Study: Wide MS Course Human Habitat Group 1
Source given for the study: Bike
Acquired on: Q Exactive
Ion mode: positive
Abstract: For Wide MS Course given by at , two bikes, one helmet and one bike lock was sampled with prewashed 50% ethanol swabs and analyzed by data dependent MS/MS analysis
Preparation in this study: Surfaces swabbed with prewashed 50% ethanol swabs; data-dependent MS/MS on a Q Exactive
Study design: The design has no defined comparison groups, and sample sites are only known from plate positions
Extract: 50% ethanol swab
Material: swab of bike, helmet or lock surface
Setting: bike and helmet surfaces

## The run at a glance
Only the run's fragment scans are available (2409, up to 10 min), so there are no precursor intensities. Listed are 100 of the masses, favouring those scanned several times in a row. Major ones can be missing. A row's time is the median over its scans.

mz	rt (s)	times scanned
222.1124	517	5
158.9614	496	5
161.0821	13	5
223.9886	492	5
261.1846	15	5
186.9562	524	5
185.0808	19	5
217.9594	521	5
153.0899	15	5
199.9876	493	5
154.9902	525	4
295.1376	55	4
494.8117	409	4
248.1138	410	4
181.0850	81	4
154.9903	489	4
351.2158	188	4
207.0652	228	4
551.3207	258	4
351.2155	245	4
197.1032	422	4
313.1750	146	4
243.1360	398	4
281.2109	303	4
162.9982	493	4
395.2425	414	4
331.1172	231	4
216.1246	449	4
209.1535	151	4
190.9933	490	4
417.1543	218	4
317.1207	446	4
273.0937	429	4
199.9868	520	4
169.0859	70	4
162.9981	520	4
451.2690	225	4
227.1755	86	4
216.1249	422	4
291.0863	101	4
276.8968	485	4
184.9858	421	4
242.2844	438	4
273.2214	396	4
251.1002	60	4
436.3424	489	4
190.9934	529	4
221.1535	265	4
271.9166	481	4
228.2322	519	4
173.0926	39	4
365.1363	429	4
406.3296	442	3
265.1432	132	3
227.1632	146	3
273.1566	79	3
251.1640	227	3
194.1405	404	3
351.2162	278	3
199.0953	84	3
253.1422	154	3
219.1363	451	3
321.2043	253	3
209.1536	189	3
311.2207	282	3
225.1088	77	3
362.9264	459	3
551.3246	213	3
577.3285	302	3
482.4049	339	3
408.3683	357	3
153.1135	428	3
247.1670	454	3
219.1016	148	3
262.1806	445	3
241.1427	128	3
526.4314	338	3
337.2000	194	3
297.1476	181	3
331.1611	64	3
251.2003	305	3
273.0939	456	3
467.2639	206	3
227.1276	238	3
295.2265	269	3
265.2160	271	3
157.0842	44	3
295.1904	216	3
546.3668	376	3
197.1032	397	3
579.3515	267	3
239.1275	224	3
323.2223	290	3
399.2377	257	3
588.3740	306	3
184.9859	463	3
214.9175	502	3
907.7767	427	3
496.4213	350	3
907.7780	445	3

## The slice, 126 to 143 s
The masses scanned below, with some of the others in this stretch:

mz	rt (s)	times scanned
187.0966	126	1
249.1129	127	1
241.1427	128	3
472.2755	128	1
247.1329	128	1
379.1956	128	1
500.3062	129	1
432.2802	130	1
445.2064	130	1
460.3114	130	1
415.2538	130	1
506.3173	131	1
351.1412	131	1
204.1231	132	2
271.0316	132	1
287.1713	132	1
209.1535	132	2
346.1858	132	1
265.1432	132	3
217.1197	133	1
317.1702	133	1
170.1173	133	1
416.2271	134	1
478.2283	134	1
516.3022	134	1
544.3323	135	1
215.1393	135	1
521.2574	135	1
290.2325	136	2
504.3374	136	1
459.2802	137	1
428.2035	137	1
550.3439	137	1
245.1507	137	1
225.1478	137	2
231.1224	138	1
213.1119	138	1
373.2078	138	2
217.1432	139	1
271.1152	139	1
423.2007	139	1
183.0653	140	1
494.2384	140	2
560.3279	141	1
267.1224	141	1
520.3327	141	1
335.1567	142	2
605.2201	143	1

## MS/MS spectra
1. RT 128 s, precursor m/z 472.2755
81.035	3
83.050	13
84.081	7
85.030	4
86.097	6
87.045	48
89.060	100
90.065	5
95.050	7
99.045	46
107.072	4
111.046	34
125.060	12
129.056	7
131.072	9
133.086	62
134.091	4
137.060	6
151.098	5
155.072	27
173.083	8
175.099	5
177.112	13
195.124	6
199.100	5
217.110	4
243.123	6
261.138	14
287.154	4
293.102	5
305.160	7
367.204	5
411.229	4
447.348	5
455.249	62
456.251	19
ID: Fragment formulas: 455.249 C20H39O11+, 133.086 C6H13O3+, 89.060 C4H9O2+, 87.045 C4H7O2+. The ion is C20H42NO11+.

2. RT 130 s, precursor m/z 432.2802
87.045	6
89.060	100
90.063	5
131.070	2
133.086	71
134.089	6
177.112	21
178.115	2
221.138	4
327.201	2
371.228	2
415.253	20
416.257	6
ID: Mass differences fit NH3 to 415.253. Assigned product ions: 415.253 C18H39O10+, 177.112 C8H17O4+, 133.086 C6H13O3+, 89.060 C4H9O2+. Likely Nonaethylene glycol, OCCOCCOCCOCCOCCOCCOCCOCCOCCO (C18H38O10, [M+NH4]+). Class: Organooxygen compounds.
Chance of each structure for C18H38O10 [M+NH4]+:
  Nonaethylene glycol, OCCOCCOCCOCCOCCOCCOCCOCCOCCO: 0.88
  not listed: 0.12

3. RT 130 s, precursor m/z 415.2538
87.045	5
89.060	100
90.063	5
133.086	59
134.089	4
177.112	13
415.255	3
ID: Appears at about the same time as scan 2, and the two masses fit one molecule, C18H38O10, as [M+NH4]+ there and [M+H]+ here. Assigned ions: 133.086 C6H13O3+, 89.060 C4H9O2+. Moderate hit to Nonaethylene glycol, OCCOCCOCCOCCOCCOCCOCCOCCOCCO; C18H38O10 as [M+H]+. The formula is firmer than the structure.

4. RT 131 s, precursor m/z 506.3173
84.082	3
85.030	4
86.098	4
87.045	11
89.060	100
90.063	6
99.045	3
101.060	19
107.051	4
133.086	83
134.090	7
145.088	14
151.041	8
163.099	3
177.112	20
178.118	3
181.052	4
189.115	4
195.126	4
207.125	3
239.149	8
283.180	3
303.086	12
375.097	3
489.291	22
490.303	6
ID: Fragment formulas: 489.291 C21H45O12+, 177.112 C8H17O4+, 133.086 C6H13O3+, 89.060 C4H9O2+. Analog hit: undecaethylene glycol | OCCOCCOCCOCCOCCOCCOCCOCCOCCOCCOCCO | [M+NH4]+ | delta -14.0157 | -CH2. That gives C21H44O12 ([M+NH4]+). Treat the relationship as a lead only.

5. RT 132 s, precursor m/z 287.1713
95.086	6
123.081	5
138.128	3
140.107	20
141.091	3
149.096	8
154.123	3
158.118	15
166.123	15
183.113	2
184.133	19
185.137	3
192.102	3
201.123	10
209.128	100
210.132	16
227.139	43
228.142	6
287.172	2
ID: Formula only (level 4): C12H22N4O4, [M+H]+.

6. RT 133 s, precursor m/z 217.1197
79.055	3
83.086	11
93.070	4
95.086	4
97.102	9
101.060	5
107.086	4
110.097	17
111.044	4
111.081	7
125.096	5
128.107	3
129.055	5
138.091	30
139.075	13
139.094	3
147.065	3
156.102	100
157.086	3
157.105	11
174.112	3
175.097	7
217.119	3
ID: Small ions: 156.102 C8H14NO2+, 138.091 C8H12NO+, 110.097 C7H12N+, 97.102 C7H13+, 83.086 C6H11+. No confident formula. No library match.

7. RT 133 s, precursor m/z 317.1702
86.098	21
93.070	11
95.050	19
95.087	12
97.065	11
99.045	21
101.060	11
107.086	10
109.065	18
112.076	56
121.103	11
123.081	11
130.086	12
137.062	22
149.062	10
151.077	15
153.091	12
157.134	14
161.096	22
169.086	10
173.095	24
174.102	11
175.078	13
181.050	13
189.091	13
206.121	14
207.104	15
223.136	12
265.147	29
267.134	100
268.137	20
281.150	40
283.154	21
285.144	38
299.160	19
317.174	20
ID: Mass differences fit H2O to 299.160, CH4O to 285.144, 2 H2O to 281.150. Fragment formulas: 281.150 C14H21N2O4+, 267.134 C13H19N2O4+, 112.076 C6H10NO+. Tentative composition C14H25N2O6+.

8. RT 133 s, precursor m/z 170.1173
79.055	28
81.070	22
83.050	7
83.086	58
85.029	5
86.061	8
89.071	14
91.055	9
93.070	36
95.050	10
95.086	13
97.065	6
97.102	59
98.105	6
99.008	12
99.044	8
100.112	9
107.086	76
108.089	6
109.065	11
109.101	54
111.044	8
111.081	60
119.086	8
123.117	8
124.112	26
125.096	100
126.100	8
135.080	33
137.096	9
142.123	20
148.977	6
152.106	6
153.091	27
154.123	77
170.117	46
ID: Assigned product ions: 111.081 C7H11O+, 107.086 C8H11+, 97.102 C7H13+, 83.086 C6H11+. Likely formula C9H15NO2 ([M+H]+, ion C9H16NO2+).

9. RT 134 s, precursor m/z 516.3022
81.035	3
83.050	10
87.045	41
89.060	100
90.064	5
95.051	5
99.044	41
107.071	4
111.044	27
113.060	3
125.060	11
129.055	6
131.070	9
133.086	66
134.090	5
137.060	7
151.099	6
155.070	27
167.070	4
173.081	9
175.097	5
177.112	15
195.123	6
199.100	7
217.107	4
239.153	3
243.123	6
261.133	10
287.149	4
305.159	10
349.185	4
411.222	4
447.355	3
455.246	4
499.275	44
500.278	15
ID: Assigned product ions: 133.086 C6H13O3+, 89.060 C4H9O2+. Tentative composition C22H46NO12+.
Chance of each structure for C22H42O12 [M+NH4]+:
  OCCOCCOCCOCCOC1COC2C(OCCOCCOCCOCCO)COC12: 0.28
  O=C(CCCCC(=O)OCCOCCOCCOCCO)OCCOCCOCCOCCO: 0.06
  OCCOCCOCCOCCOCCOC1COC2C(OCCOCCOCCO)COC12 (in silico): 0.03
  not listed: 0.63

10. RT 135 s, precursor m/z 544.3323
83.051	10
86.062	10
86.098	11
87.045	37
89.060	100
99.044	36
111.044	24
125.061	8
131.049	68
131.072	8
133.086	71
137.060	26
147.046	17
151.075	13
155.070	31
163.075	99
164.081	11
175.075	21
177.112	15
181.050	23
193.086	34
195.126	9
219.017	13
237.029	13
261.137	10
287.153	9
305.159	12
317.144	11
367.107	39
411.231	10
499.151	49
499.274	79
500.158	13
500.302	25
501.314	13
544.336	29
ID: Mass differences fit C2H7N to 499.274. Small ions: 155.070 C8H11O3+, 133.086 C6H13O3+, 99.044 C5H7O2+, 89.060 C4H9O2+, 87.045 C4H7O2+. Often a marker: 133.086 (polyethylene glycol unit), 89.060 (polyethylene glycol unit); isomers are possible. Candidate ion formulas, none certain: C24H50NO12+, score 0.43. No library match.

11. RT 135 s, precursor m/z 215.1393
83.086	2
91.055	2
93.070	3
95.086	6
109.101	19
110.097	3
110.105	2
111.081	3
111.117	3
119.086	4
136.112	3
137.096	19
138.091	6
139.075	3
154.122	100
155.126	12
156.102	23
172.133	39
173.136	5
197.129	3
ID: Fragments: 172.133 C9H18NO2+, 154.122 C9H16NO+. Likely formula C10H18N2O3 ([M+H]+, ion C10H19N2O3+).
Chance of each structure for C10H18N2O3 [M+H]+:
  Dethiobiotin, CC1NC(=O)NC1CCCCCC(=O)O: 0.39
  2-[1-[(carbamoylamino)methyl]cyclohexyl]acetic acid, NC(=O)NCC1(CC(=O)O)CCCCC1: 0.04
  not listed: 0.57

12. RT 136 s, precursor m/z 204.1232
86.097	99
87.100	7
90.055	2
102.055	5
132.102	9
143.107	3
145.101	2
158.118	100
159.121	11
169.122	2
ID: The ion is C9H18NO4+. Class: Carboxylic acids and derivatives.

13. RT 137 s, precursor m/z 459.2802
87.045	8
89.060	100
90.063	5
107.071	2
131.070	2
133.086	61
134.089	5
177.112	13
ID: Tentative: decaethylene glycol (C20H42O11, [M+H]+), OCCOCCOCCOCCOCCOCCOCCOCCOCCOCCO, or a close isomer.

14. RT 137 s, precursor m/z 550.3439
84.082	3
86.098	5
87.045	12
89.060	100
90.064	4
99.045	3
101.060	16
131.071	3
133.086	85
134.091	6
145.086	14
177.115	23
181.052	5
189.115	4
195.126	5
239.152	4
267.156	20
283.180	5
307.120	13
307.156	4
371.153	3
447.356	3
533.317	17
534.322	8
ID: Peaks explained: 533.317 C23H49O13+, 133.086 C6H13O3+, 89.060 C4H9O2+. The ion is C23H52NO13+.

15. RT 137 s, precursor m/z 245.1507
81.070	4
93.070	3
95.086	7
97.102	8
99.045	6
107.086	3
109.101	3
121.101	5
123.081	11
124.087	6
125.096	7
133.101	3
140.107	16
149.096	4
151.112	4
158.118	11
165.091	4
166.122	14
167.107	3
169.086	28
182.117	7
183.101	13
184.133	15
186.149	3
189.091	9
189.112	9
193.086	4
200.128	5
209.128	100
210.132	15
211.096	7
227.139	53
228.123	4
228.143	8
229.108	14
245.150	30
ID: Fragments: 227.139 C11H19N2O3+, 209.128 C11H17N2O2+, 184.133 C10H18NO2+, 169.086 C9H13O3+, 166.122 C10H16NO+, 140.107 C8H14NO+. The ion is C11H21N2O4+.

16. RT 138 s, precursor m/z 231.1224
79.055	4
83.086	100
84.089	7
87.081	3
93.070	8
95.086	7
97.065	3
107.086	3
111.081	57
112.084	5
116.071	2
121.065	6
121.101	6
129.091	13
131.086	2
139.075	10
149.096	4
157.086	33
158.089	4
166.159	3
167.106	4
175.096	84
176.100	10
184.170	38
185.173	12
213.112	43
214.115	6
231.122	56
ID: Assigned product ions: 213.112 C11H17O4+, 175.096 C8H15O4+, 111.081 C7H11O+, 83.086 C6H11+. Likely formula C11H18O5 ([M+H]+, ion C11H19O5+).
Chance of each structure for C11H18O5 [M+H]+:
  8-(oxiran-2-ylmethoxy)-8-oxooctanoic acid, O=C(O)CCCCCCC(=O)OCC1CO1: 0.23
  not listed: 0.77

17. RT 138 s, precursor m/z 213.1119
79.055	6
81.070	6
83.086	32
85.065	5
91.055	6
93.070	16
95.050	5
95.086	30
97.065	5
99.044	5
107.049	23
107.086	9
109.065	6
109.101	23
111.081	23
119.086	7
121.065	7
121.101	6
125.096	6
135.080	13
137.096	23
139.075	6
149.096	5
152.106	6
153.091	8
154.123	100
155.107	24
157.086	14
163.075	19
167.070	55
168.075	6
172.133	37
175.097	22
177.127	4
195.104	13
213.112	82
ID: Mass differences fit C2H6O to 167.070. Peaks explained: 167.070 C9H11O3+, 83.086 C6H11+. The ion is C11H17O4+.
Chance of each structure for C11H16O4 [M+H]+:
  8-oxo-8-prop-2-ynoxyoctanoic acid, C#CCOC(=O)CCCCCCC(=O)O: 0.20
  not listed: 0.80

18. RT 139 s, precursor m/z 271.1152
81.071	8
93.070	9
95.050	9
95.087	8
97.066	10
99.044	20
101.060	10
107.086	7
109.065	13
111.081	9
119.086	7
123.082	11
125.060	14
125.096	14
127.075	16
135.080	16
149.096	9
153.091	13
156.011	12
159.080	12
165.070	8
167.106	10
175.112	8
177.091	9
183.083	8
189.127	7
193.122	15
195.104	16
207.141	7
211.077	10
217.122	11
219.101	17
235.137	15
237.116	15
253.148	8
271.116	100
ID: Tentative composition C11H20NaO6+. This spectrum alone may not be enough to confirm it.

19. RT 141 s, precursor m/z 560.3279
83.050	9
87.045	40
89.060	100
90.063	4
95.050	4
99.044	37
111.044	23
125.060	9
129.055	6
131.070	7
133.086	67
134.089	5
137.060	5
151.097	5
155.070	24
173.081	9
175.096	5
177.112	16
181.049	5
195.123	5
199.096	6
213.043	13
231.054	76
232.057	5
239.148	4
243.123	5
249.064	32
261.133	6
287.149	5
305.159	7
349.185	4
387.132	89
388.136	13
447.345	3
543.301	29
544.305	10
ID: Peaks explained: 133.086 C6H13O3+, 89.060 C4H9O2+, 87.045 C4H7O2+. The ion is C24H50NO13+.

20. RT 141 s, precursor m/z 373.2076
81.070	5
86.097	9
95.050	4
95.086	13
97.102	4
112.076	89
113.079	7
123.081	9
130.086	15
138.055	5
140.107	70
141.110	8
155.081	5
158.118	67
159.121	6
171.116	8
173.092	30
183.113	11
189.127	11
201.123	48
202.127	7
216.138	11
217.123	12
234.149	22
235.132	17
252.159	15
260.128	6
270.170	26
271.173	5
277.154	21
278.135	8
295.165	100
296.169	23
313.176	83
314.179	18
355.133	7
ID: Fragment formulas: 313.176 C15H25N2O5+, 295.165 C15H23N2O4+, 201.123 C9H17N2O3+, 158.118 C8H16NO2+, 140.107 C8H14NO+, 112.076 C6H10NO+. Tentative composition C16H29N4O6+.

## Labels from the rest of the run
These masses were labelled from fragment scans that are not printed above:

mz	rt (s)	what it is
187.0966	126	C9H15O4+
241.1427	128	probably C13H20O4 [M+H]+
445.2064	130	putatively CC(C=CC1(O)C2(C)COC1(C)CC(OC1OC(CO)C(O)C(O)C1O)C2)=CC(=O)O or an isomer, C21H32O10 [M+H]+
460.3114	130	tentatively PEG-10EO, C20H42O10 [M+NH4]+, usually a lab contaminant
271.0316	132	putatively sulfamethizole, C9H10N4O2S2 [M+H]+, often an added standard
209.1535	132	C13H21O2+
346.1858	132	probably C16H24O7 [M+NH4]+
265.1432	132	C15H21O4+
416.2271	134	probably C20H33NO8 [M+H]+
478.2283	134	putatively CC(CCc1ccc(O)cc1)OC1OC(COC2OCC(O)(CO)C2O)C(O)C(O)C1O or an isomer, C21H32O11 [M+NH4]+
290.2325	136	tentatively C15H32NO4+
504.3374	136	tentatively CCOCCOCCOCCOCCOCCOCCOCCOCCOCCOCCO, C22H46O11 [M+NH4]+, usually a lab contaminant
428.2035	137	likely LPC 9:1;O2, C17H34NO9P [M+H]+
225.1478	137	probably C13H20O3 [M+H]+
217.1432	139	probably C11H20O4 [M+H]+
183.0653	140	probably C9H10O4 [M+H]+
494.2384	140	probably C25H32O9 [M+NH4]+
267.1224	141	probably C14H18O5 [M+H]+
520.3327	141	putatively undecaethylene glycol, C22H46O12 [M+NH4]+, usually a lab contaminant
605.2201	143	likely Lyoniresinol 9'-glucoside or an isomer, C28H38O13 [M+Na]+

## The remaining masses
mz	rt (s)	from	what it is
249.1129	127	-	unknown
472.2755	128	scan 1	C20H42NO11+, in a PEG-type series, so probably a contaminant
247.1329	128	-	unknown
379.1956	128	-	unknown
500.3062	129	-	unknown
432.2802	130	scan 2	likely Nonaethylene glycol, C18H38O10 [M+NH4]+, usually a lab contaminant
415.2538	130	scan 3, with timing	probably [M+H]+ of the molecule that gives 432.2802 (likely Nonaethylene glycol), usually a lab contaminant
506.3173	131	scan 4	probably C21H44O12 [M+NH4]+
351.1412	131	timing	probably [M+Na]+ of the molecule that gives 346.1858 (C16H24O7)
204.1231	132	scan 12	C9H18NO4+
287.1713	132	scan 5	probably C12H22N4O4 [M+H]+
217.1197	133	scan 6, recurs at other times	unknown (perhaps background, or a peak's tail)
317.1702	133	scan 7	tentatively C14H25N2O6+
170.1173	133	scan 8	probably C9H15NO2 [M+H]+
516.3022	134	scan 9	tentatively C22H46NO12+, in a PEG-type series, so probably a contaminant
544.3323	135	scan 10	unknown
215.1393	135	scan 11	probably C10H18N2O3 [M+H]+
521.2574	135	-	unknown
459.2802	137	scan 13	tentatively decaethylene glycol or an isomer, C20H42O11 [M+H]+, usually a lab contaminant
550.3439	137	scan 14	C23H52NO13+
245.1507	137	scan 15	C11H21N2O4+
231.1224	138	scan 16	probably C11H18O5 [M+H]+
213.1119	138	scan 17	C11H17O4+
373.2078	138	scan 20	tentatively C16H29N4O6+
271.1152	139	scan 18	tentatively C11H20NaO6+
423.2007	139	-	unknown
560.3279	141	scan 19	C24H50NO13+, in a PEG-type series, so probably a contaminant
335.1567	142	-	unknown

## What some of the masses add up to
- At 130 s, 2 masses probably come from one molecule, likely Nonaethylene glycol (C18H38O10), usually a lab contaminant: 432.2802 [M+NH4]+ and 415.2538 [M+H]+.
- At 132 s, 2 masses probably come from one molecule, C16H24O7: 346.1858 [M+NH4]+ and 351.1412 [M+Na]+.